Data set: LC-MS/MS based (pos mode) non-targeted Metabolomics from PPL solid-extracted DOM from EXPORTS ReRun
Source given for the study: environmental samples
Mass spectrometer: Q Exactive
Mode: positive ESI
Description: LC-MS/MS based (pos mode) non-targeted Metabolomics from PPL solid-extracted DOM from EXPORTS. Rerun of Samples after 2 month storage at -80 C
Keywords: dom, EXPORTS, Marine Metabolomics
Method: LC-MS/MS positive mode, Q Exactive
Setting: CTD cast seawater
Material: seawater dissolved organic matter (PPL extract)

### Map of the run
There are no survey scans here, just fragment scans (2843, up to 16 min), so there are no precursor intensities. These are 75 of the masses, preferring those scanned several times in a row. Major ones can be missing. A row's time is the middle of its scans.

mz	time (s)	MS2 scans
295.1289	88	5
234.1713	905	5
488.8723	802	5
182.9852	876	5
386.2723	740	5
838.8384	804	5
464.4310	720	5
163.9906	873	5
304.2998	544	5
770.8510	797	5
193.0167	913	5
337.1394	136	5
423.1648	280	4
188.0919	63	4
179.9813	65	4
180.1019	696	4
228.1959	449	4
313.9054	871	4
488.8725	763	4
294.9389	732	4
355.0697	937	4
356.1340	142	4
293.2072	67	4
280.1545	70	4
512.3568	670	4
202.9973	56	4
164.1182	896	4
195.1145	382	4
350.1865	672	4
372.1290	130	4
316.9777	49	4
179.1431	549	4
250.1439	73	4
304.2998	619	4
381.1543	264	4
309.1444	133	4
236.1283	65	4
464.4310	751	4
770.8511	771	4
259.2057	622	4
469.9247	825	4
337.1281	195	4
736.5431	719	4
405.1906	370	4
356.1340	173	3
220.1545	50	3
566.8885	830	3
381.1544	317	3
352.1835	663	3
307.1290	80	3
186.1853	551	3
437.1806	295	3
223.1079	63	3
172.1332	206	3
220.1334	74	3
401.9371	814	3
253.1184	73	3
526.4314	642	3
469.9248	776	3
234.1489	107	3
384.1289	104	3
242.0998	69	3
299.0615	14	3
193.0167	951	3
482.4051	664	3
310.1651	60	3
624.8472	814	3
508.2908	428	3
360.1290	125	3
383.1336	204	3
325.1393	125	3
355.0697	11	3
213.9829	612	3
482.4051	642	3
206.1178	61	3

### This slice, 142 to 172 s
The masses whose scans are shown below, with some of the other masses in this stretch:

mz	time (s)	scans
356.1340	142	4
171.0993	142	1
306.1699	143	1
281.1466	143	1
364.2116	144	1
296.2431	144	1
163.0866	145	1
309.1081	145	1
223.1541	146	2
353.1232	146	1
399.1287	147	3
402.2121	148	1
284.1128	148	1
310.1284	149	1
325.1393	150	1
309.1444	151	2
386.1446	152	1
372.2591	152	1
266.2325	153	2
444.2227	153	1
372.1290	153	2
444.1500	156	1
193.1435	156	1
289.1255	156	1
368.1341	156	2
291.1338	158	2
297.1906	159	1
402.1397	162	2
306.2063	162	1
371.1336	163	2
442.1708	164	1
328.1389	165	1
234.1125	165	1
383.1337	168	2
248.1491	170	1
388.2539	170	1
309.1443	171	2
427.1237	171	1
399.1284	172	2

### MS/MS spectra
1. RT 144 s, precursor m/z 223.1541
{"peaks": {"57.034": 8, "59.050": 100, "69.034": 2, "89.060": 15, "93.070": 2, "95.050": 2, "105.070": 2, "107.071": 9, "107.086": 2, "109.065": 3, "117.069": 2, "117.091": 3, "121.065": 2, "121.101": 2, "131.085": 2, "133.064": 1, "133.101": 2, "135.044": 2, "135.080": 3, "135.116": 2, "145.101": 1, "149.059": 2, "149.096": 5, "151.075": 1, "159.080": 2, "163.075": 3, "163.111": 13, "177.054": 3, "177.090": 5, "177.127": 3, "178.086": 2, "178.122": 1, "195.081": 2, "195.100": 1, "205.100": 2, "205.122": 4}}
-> Likely formula C10H22O5 ([M+H]+, ion C10H23O5+). (p = 0.99).
Peaks:
57.034: C3H5O+
59.050: C3H7O+
89.060: C4H9O2+
107.071: C4H11O3+

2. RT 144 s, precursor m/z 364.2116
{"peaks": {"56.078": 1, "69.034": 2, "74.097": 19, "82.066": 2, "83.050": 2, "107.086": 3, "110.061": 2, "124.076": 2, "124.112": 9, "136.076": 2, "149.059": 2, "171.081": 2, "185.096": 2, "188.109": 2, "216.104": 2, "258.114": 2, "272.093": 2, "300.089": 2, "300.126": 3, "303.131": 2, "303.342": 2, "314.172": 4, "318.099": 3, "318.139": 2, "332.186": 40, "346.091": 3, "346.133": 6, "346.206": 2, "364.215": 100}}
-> Best ion formula, uncertain: C20H30NO5+. (p = 0.75).
Peaks:
74.097: C4H12N+
82.066: C5H8N+
83.050: C5H7O+
107.086: C8H11+
110.061: C6H8NO+
124.076: C7H10NO+
124.112: C8H14N+
136.076: C8H10NO+
149.059: C9H9O2+
171.081: C12H11O+
185.096: C13H13O+
332.186: C19H26NO4+
364.215: C20H30NO5+ precursor

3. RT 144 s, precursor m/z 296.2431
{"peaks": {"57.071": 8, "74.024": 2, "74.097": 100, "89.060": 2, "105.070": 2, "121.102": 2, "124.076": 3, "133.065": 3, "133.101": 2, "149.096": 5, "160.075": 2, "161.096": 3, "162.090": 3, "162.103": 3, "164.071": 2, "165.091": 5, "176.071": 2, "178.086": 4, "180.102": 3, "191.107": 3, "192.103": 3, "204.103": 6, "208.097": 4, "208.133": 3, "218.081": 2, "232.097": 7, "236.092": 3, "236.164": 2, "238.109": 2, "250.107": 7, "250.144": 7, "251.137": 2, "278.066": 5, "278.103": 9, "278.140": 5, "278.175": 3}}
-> Low-mass fragments fit 74.097 C4H12N+, 57.071 C4H9+.

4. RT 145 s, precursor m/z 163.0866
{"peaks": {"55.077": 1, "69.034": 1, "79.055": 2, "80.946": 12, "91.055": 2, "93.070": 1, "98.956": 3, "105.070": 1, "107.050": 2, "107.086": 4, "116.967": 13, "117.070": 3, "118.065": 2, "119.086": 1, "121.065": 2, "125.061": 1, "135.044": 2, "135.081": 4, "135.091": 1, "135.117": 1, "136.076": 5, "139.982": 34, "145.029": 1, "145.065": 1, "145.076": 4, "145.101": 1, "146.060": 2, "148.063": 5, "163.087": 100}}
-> Best ion formula, uncertain: C9H11N2O+.

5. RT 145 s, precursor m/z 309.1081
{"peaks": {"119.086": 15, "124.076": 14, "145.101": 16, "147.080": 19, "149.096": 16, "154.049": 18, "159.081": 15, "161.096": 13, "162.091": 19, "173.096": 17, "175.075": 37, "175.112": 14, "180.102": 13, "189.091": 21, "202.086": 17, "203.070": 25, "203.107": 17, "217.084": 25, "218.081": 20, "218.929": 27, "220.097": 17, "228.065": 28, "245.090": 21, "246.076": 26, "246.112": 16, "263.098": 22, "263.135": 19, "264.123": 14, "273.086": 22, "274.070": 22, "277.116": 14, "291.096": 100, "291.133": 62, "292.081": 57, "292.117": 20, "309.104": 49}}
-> Best ion formula, uncertain: C14H17N2O6+. A better scan would help confirm this.

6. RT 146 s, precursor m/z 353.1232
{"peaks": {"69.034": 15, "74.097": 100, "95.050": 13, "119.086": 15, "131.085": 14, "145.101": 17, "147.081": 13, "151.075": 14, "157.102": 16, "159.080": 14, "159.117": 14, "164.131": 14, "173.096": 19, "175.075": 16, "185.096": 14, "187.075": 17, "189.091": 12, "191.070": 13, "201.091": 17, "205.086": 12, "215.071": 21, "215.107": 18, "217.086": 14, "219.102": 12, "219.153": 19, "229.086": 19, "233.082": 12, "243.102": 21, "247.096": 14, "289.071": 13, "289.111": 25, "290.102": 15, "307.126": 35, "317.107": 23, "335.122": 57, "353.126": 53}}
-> Likely formula C17H20O8 ([M+H]+, ion C17H21O8+). (p = 0.84).
Peaks:
69.034: C4H5O+
95.050: C6H7O+
119.086: C9H11+
131.085: C10H11+
145.101: C11H13+
147.081: C10H11O+
151.075: C9H11O2+
157.102: C12H13+
159.080: C11H11O+
159.117: C12H15+
173.096: C12H13O+
175.075: C11H11O2+
185.096: C13H13O+
189.091: C12H13O2+
191.070: C11H11O3+
201.091: C13H13O2+
205.086: C12H13O3+
215.071: C13H11O3+
215.107: C14H15O2+
217.086: C13H13O3+
219.102: C13H15O3+
229.086: C14H13O3+
233.082: C13H13O4+
243.102: C15H15O3+
247.096: C14H15O4+
289.071: C15H13O6+
353.126: C17H21O8+ precursor

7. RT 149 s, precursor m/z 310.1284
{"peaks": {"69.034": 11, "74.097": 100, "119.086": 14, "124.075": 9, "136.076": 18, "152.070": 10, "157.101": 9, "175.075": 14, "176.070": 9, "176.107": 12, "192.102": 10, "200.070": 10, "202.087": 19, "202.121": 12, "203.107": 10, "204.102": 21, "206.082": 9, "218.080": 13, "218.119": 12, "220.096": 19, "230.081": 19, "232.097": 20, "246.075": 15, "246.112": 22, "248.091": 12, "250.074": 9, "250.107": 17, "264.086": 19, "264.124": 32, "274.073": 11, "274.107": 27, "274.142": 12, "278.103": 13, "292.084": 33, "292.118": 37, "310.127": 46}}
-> Likely formula C15H19NO6 ([M+H]+, ion C15H20NO6+). (p = 0.83).
Peaks:
69.034: C4H5O+
74.097: C4H12N+
119.086: C9H11+
124.075: C7H10NO+
136.076: C8H10NO+
152.070: C8H10NO2+
157.101: C12H13+
176.107: C11H14NO+
192.102: C11H14NO2+
200.070: C12H10NO2+
202.087: C12H12NO2+
203.107: C13H15O2+
204.102: C12H14NO2+
206.082: C11H12NO3+
218.119: C13H16NO2+
230.081: C13H12NO3+
232.097: C13H14NO3+
264.124: C14H18NO4+
278.103: C14H16NO5+
292.118: C15H18NO5+
310.127: C15H20NO6+ precursor

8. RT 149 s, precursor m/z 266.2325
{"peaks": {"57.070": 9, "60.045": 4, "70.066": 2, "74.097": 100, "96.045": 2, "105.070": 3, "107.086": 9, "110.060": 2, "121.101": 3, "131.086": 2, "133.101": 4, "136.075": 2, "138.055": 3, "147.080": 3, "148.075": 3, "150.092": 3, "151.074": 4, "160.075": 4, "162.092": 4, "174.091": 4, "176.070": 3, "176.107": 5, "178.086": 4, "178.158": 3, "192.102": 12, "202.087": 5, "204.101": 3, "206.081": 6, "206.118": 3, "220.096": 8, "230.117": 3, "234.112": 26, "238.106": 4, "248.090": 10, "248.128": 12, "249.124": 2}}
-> Best ion formula, uncertain: C13H32NO4+. The call may need more than this one scan. (p = 0.71).
Peaks:
57.070: C4H9+
107.086: C8H11+
133.101: C10H13+

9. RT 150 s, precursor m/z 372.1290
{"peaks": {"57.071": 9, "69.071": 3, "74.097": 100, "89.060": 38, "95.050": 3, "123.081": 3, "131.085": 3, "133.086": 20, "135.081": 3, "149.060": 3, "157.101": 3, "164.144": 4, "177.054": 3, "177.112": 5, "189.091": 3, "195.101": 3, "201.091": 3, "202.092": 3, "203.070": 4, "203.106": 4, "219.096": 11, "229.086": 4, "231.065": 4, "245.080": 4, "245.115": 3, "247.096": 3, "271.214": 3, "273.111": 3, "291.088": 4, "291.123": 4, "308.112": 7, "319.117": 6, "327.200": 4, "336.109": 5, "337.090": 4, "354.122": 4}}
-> Ion formula C16H22NO9+; adduct and structure open. (p = 0.93).
Peaks:
57.071: C4H9+
89.060: C4H9O2+
133.086: C6H13O3+
177.112: C8H17O4+
231.065: C13H11O4+
336.109: C16H18NO7+

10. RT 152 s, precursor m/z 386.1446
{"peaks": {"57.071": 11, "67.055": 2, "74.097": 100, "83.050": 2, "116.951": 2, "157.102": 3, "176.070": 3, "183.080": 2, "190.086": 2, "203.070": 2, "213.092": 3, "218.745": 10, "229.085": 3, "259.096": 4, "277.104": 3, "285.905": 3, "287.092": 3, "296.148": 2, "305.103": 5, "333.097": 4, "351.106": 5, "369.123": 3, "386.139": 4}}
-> Best ion formula, uncertain: C17H24NO9+. A better scan would help confirm this. (p = 0.77).
Peaks:
57.071: C4H9+
305.103: C16H17O6+
333.097: C17H17O7+

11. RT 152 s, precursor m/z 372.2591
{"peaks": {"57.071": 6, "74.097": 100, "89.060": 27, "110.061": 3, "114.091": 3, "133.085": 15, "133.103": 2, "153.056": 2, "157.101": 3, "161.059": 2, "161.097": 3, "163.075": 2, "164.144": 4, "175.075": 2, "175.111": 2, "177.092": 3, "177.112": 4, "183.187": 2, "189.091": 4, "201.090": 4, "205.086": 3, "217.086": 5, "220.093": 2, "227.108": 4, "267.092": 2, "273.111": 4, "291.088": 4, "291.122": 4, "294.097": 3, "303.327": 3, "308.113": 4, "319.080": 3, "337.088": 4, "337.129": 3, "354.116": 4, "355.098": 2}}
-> Ion formula C16H38NO8+; adduct and structure open. A better scan would help confirm this. (p = 0.95).
Peaks:
57.071: C4H9+
89.060: C4H9O2+
133.085: C6H13O3+
164.144: C11H18N+

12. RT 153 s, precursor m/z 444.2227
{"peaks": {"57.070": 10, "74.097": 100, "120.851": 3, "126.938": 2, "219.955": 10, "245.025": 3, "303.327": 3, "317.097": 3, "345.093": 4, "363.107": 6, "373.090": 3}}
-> Tentative formulas, best first: C21H34NO9+ 0.40. Low-mass fragments fit 74.097 C4H12N+, 57.070 C4H9+.

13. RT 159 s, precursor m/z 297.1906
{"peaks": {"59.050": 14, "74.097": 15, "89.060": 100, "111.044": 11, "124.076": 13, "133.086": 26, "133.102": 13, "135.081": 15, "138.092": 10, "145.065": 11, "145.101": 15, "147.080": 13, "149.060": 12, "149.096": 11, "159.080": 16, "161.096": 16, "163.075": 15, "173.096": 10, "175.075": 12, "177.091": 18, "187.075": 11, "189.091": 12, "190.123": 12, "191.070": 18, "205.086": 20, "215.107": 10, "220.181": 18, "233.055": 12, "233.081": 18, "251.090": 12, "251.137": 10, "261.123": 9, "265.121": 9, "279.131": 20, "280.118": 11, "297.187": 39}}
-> Likely formula C13H28O7 ([M+H]+, ion C13H29O7+). (p = 0.92).
Peaks:
59.050: C3H7O+
89.060: C4H9O2+
111.044: C6H7O2+
133.086: C6H13O3+
133.102: C10H13+
135.081: C9H11O+
145.065: C10H9O+
145.101: C11H13+
147.080: C10H11O+
149.060: C9H9O2+
149.096: C10H13O+
159.080: C11H11O+
161.096: C11H13O+
163.075: C10H11O2+

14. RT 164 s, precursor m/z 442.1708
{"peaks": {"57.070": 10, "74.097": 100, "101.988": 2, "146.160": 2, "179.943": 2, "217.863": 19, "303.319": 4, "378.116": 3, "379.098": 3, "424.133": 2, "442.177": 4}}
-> Tentative formulas, best first: C20H28NO10+ 0.46. Low-mass fragments fit 74.097 C4H12N+, 57.070 C4H9+.

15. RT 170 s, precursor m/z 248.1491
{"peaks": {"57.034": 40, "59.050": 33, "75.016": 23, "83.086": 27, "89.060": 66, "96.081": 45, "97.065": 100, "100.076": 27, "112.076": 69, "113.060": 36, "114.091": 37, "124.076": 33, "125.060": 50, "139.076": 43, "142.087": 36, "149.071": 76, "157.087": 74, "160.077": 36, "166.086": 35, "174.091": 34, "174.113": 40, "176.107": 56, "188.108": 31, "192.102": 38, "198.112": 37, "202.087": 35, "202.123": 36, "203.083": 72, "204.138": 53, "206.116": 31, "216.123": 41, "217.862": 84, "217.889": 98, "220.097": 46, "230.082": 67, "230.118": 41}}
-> Likely formula C11H21NO5 ([M+H]+, ion C11H22NO5+). (p = 0.72).
Peaks:
57.034: C3H5O+
59.050: C3H7O+
83.086: C6H11+
89.060: C4H9O2+
96.081: C6H10N+
97.065: C6H9O+
100.076: C5H10NO+
112.076: C6H10NO+
113.060: C6H9O2+
114.091: C6H12NO+
124.076: C7H10NO+
125.060: C7H9O2+
139.076: C8H11O2+
142.087: C7H12NO2+
157.087: C8H13O3+
160.077: C10H10NO+
166.086: C9H12NO2+
174.113: C8H16NO3+
176.107: C11H14NO+

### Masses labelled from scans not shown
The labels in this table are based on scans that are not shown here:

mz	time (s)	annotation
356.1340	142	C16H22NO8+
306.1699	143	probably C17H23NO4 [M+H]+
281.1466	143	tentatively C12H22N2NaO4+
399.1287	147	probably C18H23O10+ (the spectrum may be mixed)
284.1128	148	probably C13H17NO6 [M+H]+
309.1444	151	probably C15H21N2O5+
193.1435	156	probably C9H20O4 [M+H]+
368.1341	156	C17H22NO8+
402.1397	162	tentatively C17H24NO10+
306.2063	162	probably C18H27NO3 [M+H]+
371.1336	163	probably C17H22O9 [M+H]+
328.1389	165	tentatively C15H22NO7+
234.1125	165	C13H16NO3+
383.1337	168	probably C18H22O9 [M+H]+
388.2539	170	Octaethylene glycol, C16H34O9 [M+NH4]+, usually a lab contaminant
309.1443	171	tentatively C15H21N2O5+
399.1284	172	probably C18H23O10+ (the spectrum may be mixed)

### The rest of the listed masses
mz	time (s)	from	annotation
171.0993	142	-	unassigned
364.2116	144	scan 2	tentatively C20H30NO5+
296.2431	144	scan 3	unassigned
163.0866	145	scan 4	tentatively C9H11N2O+
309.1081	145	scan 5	tentatively C14H17N2O6+
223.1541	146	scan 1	probably C10H22O5 [M+H]+
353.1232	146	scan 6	probably C17H20O8 [M+H]+
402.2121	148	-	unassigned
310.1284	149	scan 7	probably C15H19NO6 [M+H]+
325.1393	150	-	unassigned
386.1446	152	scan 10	tentatively C17H24NO9+
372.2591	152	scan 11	probably C16H38NO8+
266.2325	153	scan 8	tentatively C13H32NO4+
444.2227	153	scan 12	unassigned
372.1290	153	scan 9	C16H22NO9+
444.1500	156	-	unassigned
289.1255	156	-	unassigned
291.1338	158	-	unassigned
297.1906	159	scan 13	probably C13H28O7 [M+H]+
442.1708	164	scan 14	unassigned
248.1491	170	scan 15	probably C11H21NO5 [M+H]+
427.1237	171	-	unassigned